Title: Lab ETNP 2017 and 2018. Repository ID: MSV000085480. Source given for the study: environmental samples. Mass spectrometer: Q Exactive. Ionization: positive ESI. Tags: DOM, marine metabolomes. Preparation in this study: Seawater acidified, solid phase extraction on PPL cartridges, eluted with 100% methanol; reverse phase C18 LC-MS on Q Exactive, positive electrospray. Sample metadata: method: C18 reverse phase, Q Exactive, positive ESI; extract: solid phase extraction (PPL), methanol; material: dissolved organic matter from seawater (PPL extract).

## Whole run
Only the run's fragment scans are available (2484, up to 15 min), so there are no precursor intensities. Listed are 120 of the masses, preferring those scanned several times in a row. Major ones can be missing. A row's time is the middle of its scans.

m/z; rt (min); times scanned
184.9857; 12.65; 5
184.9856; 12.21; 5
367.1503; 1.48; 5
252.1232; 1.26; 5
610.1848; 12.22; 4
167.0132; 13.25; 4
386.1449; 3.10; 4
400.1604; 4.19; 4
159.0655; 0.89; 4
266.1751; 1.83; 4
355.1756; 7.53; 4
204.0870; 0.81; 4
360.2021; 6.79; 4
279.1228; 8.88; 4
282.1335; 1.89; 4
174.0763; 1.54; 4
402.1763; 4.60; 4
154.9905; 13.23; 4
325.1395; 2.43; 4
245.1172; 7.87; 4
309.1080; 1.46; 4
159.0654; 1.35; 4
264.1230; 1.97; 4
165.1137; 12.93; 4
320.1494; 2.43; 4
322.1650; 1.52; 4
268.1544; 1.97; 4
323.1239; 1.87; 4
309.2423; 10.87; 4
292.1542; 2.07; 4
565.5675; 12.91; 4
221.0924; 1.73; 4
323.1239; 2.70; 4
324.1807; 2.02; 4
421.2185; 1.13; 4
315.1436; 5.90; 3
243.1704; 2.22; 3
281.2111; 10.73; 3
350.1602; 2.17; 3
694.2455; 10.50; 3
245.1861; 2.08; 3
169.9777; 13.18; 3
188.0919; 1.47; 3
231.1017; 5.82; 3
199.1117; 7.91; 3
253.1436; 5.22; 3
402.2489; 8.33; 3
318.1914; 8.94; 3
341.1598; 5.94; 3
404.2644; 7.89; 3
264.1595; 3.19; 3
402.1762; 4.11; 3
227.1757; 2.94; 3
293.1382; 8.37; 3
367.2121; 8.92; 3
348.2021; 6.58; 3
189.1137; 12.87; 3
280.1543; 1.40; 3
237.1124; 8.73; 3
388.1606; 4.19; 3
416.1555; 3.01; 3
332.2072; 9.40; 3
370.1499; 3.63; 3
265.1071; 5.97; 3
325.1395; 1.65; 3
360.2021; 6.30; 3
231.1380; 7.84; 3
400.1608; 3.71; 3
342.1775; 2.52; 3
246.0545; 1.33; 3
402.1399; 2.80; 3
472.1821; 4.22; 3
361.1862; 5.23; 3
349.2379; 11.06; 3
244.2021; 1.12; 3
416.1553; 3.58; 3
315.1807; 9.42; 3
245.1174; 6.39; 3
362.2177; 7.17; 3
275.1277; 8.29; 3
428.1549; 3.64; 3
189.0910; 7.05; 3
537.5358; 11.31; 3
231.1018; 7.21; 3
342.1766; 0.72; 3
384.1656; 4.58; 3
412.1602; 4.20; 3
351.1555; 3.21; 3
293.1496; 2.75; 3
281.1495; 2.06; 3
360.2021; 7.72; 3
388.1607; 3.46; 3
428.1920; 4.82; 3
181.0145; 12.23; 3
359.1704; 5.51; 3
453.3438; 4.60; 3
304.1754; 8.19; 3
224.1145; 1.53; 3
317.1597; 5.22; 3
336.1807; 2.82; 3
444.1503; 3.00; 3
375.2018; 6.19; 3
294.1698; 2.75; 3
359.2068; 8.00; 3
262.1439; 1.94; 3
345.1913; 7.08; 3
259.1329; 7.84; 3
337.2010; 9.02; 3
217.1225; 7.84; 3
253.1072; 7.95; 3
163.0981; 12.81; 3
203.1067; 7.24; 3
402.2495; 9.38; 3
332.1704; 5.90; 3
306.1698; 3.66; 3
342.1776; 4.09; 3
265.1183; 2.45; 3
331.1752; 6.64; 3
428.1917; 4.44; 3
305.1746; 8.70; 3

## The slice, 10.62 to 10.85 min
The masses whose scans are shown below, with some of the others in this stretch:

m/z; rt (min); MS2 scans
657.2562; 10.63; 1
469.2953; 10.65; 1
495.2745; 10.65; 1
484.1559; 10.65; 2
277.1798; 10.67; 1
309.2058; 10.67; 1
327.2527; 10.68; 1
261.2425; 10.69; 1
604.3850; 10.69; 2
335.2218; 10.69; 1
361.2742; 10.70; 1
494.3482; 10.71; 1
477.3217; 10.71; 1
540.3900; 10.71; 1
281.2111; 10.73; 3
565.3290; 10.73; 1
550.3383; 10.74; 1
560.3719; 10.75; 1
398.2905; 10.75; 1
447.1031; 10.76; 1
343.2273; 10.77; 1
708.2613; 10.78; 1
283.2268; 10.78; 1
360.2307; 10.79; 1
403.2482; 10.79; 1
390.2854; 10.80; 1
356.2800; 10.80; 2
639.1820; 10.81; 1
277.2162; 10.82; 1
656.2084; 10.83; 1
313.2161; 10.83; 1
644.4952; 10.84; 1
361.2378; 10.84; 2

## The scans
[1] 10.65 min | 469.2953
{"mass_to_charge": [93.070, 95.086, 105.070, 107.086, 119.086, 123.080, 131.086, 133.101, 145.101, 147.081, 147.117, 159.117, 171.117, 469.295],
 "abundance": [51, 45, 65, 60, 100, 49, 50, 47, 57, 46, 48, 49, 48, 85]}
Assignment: Composition C29H41O5+; not identified further.
Fragment ions:
  93.070 C7H9+
  95.086 C7H11+
  105.070 C8H9+
  107.086 C8H11+
  119.086 C9H11+
  123.080 C8H11O+
  131.086 C10H11+
  133.101 C10H13+
  145.101 C11H13+
  147.081 C10H11O+
  147.117 C11H15+
  159.117 C12H15+
  171.117 C13H15+
  469.295 precursor

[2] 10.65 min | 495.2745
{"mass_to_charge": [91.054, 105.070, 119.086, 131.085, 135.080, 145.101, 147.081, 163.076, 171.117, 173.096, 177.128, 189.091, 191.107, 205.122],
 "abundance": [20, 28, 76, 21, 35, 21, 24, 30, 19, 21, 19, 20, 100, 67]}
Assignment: Composition C30H39O6+; not identified further.
Fragment ions:
  91.054 C7H7+
  105.070 C8H9+
  119.086 C9H11+
  131.085 C10H11+
  135.080 C9H11O+
  145.101 C11H13+
  147.081 C10H11O+
  163.076 C10H11O2+
  171.117 C13H15+
  173.096 C12H13O+
  177.128 C12H17O+
  189.091 C12H13O2+
  191.107 C12H15O2+
  205.122 C13H17O2+

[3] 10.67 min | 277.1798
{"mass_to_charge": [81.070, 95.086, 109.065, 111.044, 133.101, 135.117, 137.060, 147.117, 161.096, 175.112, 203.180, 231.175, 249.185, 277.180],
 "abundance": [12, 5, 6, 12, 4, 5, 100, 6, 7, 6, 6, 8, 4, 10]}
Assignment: Composition C17H25O3+; not identified further.
Fragment ions:
  81.070 C6H9+
  95.086 C7H11+
  109.065 C7H9O+
  111.044 C6H7O2+
  133.101 C10H13+
  135.117 C10H15+
  137.060 C8H9O2+
  147.117 C11H15+
  161.096 C11H13O+
  175.112 C12H15O+
  203.180 C15H23+ (loss of C2H2O3)
  231.175 C16H23O+ (loss of CH2O2)
  249.185 C16H25O2+ (loss of CO)
  277.180 precursor

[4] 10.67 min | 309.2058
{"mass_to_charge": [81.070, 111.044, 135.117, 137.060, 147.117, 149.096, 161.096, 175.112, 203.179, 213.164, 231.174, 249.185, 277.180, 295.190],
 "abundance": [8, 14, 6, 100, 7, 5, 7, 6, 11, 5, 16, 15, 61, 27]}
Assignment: C18H29O4+; most likely C18H28O4 as [M+H]+. No structure assigned.
Fragment ions:
  81.070 C6H9+
  111.044 C6H7O2+
  135.117 C10H15+
  137.060 C8H9O2+
  147.117 C11H15+
  149.096 C10H13O+
  161.096 C11H13O+
  175.112 C12H15O+
  203.179 C15H23+
  213.164 C16H21+
  231.174 C16H23O+ (loss of C2H6O3)
  249.185 C16H25O2+ (loss of C2H4O2)
  277.180 C17H25O3+ (loss of CH4O)
  295.190 C17H27O4+ (loss of CH2)

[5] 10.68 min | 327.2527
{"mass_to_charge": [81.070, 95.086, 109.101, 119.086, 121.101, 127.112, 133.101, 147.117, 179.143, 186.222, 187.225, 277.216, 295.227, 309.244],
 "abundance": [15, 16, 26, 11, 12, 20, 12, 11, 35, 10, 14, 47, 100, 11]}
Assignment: C19H35O4+; most likely C19H34O4 as [M+H]+. No structure assigned. A better scan would help confirm this.
Fragment ions:
  81.070 C6H9+
  95.086 C7H11+
  109.101 C8H13+
  119.086 C9H11+
  121.101 C9H13+
  127.112 C8H15O+
  133.101 C10H13+
  147.117 C11H15+
  179.143 C12H19O+
  277.216 C18H29O2+
  295.227 C18H31O3+ (loss of CH4O)

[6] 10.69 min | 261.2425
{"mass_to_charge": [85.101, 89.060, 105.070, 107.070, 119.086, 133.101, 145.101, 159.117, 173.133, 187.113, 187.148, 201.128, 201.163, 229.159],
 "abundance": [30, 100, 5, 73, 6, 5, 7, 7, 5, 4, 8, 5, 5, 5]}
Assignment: Tentatively 2-(2-undecoxyethoxy)ethanol, CCCCCCCCCCCOCCOCCO or a related isomer (C15H32O3, [M+H]+).
Fragment ions:
  85.101 C6H13+
  107.070 C4H11O3+
Structure candidates for C15H32O3 [M+H]+, most likely first:
  2-(2-undecoxyethoxy)ethanol, CCCCCCCCCCCOCCOCCO: 0.24
  none of these: 0.76

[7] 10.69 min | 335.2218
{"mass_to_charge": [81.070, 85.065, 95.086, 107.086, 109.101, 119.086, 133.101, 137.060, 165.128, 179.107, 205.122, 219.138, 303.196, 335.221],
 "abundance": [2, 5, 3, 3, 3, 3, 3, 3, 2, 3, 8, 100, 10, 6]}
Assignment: Composition C20H31O4+; not identified further.
Fragment ions:
  85.065 C5H9O+
  205.122 C13H17O2+
  219.138 C14H19O2+
  303.196 C19H27O3+ (loss of CH4O)
  335.221 precursor

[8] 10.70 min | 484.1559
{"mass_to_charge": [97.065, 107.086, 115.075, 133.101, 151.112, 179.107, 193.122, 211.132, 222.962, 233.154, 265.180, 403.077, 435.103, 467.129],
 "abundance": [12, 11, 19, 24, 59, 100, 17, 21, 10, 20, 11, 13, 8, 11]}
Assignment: Losses from the precursor: NH3 to 467.129. Fragments with one fitting formula: 151.112 C10H15O+, 133.101 C10H13+, 115.075 C6H11O2+, 107.086 C8H11+, 97.065 C6H9O+. Formula: undetermined. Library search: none.

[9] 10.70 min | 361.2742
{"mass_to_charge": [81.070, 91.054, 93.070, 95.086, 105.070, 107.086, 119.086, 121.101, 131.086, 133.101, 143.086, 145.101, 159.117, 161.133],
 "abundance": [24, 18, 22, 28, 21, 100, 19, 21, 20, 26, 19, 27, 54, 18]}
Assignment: C23H37O3+; most likely C23H36O3 as [M+H]+. No structure assigned.
Fragment ions:
  81.070 C6H9+
  91.054 C7H7+
  93.070 C7H9+
  95.086 C7H11+
  105.070 C8H9+
  107.086 C8H11+
  119.086 C9H11+
  121.101 C9H13+
  131.086 C10H11+
  133.101 C10H13+
  143.086 C11H11+
  145.101 C11H13+
  159.117 C12H15+
  161.133 C12H17+

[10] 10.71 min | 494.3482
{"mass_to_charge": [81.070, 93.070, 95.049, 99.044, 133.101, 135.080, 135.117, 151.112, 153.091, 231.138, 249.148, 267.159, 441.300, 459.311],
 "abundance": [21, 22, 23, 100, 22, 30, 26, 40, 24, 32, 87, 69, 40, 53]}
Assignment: Composition C28H48NO6+; not identified further.
Fragment ions:
  81.070 C6H9+
  93.070 C7H9+
  95.049 C6H7O+
  99.044 C5H7O2+
  133.101 C10H13+
  135.080 C9H11O+
  135.117 C10H15+
  151.112 C10H15O+
  153.091 C9H13O2+
  231.138 C15H19O2+
  249.148 C15H21O3+
  267.159 C15H23O4+
  441.300 C28H41O4+ (loss of 2 H2O + NH3)
  459.311 C28H43O5+ (loss of H2O + NH3)

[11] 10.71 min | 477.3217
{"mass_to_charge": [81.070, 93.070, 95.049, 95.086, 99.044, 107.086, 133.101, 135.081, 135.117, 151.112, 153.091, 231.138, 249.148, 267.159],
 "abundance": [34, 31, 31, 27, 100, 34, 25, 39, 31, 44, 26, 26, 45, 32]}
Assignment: Composition C28H45O6+; not identified further.
Fragment ions:
  81.070 C6H9+
  93.070 C7H9+
  95.049 C6H7O+
  95.086 C7H11+
  99.044 C5H7O2+
  107.086 C8H11+
  133.101 C10H13+
  135.081 C9H11O+
  135.117 C10H15+
  151.112 C10H15O+
  153.091 C9H13O2+
  231.138 C15H19O2+
  249.148 C15H21O3+
  267.159 C15H23O4+

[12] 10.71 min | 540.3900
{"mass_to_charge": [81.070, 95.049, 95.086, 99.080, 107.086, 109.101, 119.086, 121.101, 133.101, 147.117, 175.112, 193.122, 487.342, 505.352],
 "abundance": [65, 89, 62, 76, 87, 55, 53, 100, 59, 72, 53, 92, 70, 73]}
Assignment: C30H54NO7+; most likely C30H50O7 as [M+NH4]+. No structure assigned.
Fragment ions:
  81.070 C6H9+
  95.049 C6H7O+
  95.086 C7H11+
  99.080 C6H11O+
  107.086 C8H11+
  109.101 C8H13+
  119.086 C9H11+
  121.101 C9H13+
  133.101 C10H13+
  147.117 C11H15+
  175.112 C12H15O+
  193.122 C12H17O2+
  487.342 C30H47O5+ (loss of 2 H2O + NH3)
  505.352 C30H49O6+ (loss of H2O + NH3)

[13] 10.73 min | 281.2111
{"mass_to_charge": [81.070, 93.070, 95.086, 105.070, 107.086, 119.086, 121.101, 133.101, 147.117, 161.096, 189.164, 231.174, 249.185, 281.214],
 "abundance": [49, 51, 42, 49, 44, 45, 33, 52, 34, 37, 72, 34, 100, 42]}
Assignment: Composition C17H29O3+; not identified further.
Fragment ions:
  81.070 C6H9+
  93.070 C7H9+
  95.086 C7H11+
  105.070 C8H9+
  107.086 C8H11+
  119.086 C9H11+
  121.101 C9H13+
  133.101 C10H13+
  147.117 C11H15+
  189.164 C14H21+ (loss of C3H8O3)
  231.174 C16H23O+
  249.185 C16H25O2+ (loss of CH4O)
  281.214 precursor

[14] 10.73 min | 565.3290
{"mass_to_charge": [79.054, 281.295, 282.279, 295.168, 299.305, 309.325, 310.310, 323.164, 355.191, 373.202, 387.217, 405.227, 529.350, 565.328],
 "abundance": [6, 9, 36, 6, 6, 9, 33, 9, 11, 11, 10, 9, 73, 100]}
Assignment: Fragments with one fitting formula: 79.054 C6H7+. Formula: undetermined. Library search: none.

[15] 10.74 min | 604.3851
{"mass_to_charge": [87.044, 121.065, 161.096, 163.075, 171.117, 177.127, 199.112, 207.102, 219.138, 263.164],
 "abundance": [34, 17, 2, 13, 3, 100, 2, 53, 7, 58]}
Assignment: Likely Cc1cc(CCC(=O)OCCOCCOCCOC(=O)CCc2cc(C)c(O)c(C(C)(C)C)c2)cc(C(C)(C)C)c1O (C34H50O8, [M+NH4]+).
Fragment ions:
  87.044 C4H7O2+
  121.065 C8H9O+
  163.075 C10H11O2+
  177.127 C12H17O+ (piece *Cc1cc(C)c(O)c(C(C)(C)C)c1)
  207.102 C12H15O3+
  219.138 C14H19O2+ (piece *C(=O)CCc1cc(C)c(O)c(C(C)(C)C)c1)
  263.164 C16H23O3+ (piece *CCOC(=O)CCc1cc(C)c(O)c(C(C)(C)C)c1)
Structure candidates for C34H50O8 [M+NH4]+, most likely first:
  Cc1cc(CCC(=O)OCCOCCOCCOC(=O)CCc2cc(C)c(O)c(C(C)(C)C)c2)cc(C(C)(C)C)c1O: 0.84
  none of these: 0.16

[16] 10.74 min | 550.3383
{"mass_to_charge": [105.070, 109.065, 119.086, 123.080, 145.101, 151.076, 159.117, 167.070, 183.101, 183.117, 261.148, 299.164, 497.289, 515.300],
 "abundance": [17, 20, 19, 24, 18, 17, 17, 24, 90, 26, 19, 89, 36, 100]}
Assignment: C30H48NO8+; most likely C30H44O8 as [M+NH4]+. No structure assigned.
Fragment ions:
  105.070 C8H9+
  109.065 C7H9O+
  119.086 C9H11+
  123.080 C8H11O+
  145.101 C11H13+
  151.076 C9H11O2+
  159.117 C12H15+
  167.070 C9H11O3+
  183.101 C10H15O3+
  183.117 C14H15+
  261.148 C16H21O3+
  299.164 C19H23O3+
  497.289 C30H41O6+ (loss of 2 H2O + NH3)
  515.300 C30H43O7+ (loss of H2O + NH3)

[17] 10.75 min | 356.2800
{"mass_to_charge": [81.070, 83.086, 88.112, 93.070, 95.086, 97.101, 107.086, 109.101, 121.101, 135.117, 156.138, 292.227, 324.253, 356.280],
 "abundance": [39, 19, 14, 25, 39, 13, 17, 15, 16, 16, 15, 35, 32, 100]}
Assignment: Composition C20H38NO4+; not identified further.
Fragment ions:
  81.070 C6H9+
  83.086 C6H11+
  88.112 C5H14N+
  93.070 C7H9+
  95.086 C7H11+
  97.101 C7H13+
  107.086 C8H11+
  109.101 C8H13+
  121.101 C9H13+
  135.117 C10H15+
  156.138 C9H18NO+
  292.227 C18H30NO2+
  324.253 C19H34NO3+ (loss of CH4O)
  356.280 precursor

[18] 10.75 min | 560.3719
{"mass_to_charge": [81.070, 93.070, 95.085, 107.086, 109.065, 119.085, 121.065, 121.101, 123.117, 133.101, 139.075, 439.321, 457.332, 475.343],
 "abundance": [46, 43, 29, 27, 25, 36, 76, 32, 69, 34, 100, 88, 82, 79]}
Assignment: Ranked ion formulas (unconfirmed): C29H55NO7P+, score 0.59. Top candidate: [M+H]+ of C29H54NO7P. Assuming C29H55NO7P+: fragments: 457.332 C29H45O4+, 139.075 C8H11O2+, 133.101 C10H13+, 123.117 C9H15+, 121.101 C9H13+, 121.065 C8H9O+, 119.085 C9H11+, 109.065 C7H9O+, 107.086 C8H11+, 95.085 C7H11+, 93.070 C7H9+, 81.070 C6H9+. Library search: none.

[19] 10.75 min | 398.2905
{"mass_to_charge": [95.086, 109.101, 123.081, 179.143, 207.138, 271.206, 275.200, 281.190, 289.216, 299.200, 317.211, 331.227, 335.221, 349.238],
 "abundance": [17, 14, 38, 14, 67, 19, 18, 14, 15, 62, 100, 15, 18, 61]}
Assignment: C22H40NO5+; most likely C22H36O5 as [M+NH4]+. No structure assigned.
Fragment ions:
  95.086 C7H11+
  109.101 C8H13+
  123.081 C8H11O+
  179.143 C12H19O+
  207.138 C13H19O2+
  271.206 C19H27O+
  281.190 C20H25O+
  289.216 C19H29O2+
  299.200 C20H27O2+
  317.211 C20H29O3+
  331.227 C21H31O3+
  335.221 C20H31O4+
  349.238 C21H33O4+

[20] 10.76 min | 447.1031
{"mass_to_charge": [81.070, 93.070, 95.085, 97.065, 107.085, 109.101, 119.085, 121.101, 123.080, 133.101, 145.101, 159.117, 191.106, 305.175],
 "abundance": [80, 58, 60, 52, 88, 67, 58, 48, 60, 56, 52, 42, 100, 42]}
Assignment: Fragments with one fitting formula: 159.117 C12H15+, 145.101 C11H13+, 133.101 C10H13+, 123.080 C8H11O+, 121.101 C9H13+, 119.085 C9H11+, 109.101 C8H13+, 107.085 C8H11+, 97.065 C6H9O+, 95.085 C7H11+, 93.070 C7H9+, 81.070 C6H9+. Ranked ion formulas (unconfirmed): C20H19N2O10+, score 0.13. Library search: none.

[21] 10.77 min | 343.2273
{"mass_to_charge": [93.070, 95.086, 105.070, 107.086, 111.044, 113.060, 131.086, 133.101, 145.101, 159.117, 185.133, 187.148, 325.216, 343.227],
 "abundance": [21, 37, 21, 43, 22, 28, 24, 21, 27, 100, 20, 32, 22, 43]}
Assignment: Composition C22H31O3+; not identified further.
Fragment ions:
  93.070 C7H9+
  95.086 C7H11+
  105.070 C8H9+
  107.086 C8H11+
  111.044 C6H7O2+
  113.060 C6H9O2+
  131.086 C10H11+
  133.101 C10H13+
  145.101 C11H13+
  159.117 C12H15+
  185.133 C14H17+
  187.148 C14H19+
  325.216 C22H29O2+ (loss of H2O)
  343.227 precursor

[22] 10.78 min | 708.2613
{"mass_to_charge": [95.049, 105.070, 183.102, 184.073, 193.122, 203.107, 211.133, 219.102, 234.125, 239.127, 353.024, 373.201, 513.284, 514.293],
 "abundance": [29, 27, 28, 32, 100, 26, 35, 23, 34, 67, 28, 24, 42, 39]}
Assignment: Fragments with one fitting formula: 105.070 C8H9+, 95.049 C6H7O+. Ranked ion formulas (unconfirmed): C32H42N3O15+, score 0.22. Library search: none.

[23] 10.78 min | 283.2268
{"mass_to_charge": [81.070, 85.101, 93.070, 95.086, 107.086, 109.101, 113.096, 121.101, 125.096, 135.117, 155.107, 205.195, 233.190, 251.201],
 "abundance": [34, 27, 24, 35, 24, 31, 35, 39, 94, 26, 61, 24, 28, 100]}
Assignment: A weak lead: FA 16:2;O methyl ester, C17H30O3, [M+H]+.
Fragment ions:
  81.070 C6H9+
  85.101 C6H13+
  93.070 C7H9+
  95.086 C7H11+
  107.086 C8H11+
  109.101 C8H13+
  113.096 C7H13O+
  121.101 C9H13+
  125.096 C8H13O+
  135.117 C10H15+
  155.107 C9H15O2+
  205.195 C15H25+ (loss of C2H6O3)
  233.190 C16H25O+
  251.201 C16H27O2+ (loss of CH4O)

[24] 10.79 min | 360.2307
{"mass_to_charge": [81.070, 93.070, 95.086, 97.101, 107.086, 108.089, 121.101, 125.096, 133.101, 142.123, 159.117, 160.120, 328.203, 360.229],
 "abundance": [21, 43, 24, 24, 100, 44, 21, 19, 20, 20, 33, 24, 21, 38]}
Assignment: Fragments with one fitting formula: 159.117 C12H15+, 142.123 C8H16NO+, 133.101 C10H13+, 125.096 C8H13O+, 121.101 C9H13+, 107.086 C8H11+, 97.101 C7H13+, 95.086 C7H11+, 93.070 C7H9+, 81.070 C6H9+. Formula: undetermined. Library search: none.

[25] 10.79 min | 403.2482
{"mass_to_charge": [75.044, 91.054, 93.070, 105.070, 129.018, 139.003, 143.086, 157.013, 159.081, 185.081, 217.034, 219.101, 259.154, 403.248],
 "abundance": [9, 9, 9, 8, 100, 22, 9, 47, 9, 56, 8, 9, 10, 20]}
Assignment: Tentative composition C24H35O5+.
Fragment ions:
  75.044 C3H7O2+
  91.054 C7H7+
  93.070 C7H9+
  105.070 C8H9+
  129.018 C5H5O4+
  143.086 C11H11+
  157.013 C6H5O5+
  159.081 C11H11O+
  185.081 C9H13O4+
  259.154 C13H23O5+
  403.248 precursor

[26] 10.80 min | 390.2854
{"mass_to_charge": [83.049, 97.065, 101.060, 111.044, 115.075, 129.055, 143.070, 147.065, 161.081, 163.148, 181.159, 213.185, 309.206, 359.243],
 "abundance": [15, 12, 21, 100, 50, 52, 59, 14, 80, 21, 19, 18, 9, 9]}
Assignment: C20H40NO6+; most likely C20H36O6 as [M+NH4]+. No structure assigned. Likely class: Fatty Acyls.
Fragment ions:
  83.049 C5H7O+
  97.065 C6H9O+
  101.060 C5H9O2+
  111.044 C6H7O2+
  115.075 C6H11O2+
  129.055 C6H9O3+
  143.070 C7H11O3+
  147.065 C6H11O4+
  161.081 C7H13O4+
  163.148 C12H19+
  181.159 C12H21O+
  213.185 C13H25O2+
  309.206 C18H29O4+
  359.243 C19H35O6+ (loss of CH5N)

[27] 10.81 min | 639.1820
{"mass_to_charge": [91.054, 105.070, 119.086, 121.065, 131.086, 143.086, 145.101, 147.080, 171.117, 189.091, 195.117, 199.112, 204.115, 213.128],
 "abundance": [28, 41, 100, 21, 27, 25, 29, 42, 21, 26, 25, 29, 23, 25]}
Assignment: Fragments with one fitting formula: 171.117 C13H15+, 145.101 C11H13+, 143.086 C11H11+, 131.086 C10H11+, 121.065 C8H9O+, 119.086 C9H11+, 105.070 C8H9+, 91.054 C7H7+. Formula: undetermined. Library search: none.

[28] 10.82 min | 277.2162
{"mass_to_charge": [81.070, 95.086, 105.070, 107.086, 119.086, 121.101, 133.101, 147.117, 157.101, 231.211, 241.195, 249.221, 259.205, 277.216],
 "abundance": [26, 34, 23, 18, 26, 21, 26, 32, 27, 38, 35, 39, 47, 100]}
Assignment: Composition C18H29O2+; not identified further.
Fragment ions:
  81.070 C6H9+
  95.086 C7H11+
  105.070 C8H9+
  107.086 C8H11+
  119.086 C9H11+
  121.101 C9H13+
  133.101 C10H13+
  147.117 C11H15+
  231.211 C17H27+ (loss of CH2O2)
  241.195 C18H25+ (loss of 2 H2O)
  249.221 C17H29O+ (loss of CO)
  259.205 C18H27O+ (loss of H2O)
  277.216 precursor

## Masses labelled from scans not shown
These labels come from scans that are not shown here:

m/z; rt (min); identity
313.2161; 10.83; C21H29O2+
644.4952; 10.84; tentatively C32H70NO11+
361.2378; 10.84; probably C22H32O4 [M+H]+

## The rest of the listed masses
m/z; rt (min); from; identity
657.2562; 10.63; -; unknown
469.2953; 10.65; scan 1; C29H41O5+
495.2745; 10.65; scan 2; C30H39O6+
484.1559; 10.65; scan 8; unknown
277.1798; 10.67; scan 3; C17H25O3+
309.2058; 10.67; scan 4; probably C18H28O4 [M+H]+
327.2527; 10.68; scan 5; probably C19H34O4 [M+H]+
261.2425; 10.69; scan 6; tentatively 2-(2-undecoxyethoxy)ethanol or an isomer, C15H32O3 [M+H]+, usually a lab contaminant
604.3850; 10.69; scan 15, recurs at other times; likely Cc1cc(CCC(=O)OCCOCCOCCOC(=O)CCc2cc(C)c(O)c(C(C)(C)C)c2)cc(C(C)(C)C)c1O, C34H50O8 [M+NH4]+, usually a lab contaminant (perhaps background, or a peak's tail)
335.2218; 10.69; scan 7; C20H31O4+
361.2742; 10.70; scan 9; probably C23H36O3 [M+H]+
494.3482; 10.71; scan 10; C28H48NO6+
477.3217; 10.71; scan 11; C28H45O6+
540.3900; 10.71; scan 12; probably C30H50O7 [M+NH4]+
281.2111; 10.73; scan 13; C17H29O3+
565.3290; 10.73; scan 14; unknown
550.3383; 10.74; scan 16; probably C30H44O8 [M+NH4]+
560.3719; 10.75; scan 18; unknown
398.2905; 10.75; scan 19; probably C22H36O5 [M+NH4]+
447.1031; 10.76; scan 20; unknown
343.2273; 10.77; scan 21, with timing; probably [M+H-H2O]+ of the molecule that gives 361.2378 (C22H32O4)
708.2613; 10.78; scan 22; unknown
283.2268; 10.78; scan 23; tentatively FA 16:2;O methyl ester, C17H30O3 [M+H]+
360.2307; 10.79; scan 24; unknown
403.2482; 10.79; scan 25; tentatively C24H35O5+
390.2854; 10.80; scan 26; probably C20H36O6 [M+NH4]+
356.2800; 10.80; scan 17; C20H38NO4+
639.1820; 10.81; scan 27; unknown
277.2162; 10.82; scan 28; C18H29O2+
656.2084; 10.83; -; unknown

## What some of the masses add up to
- At 10.84 min, 2 masses probably come from one molecule, C22H32O4: 361.2378 [M+H]+ and 343.2273 [M+H-H2O]+.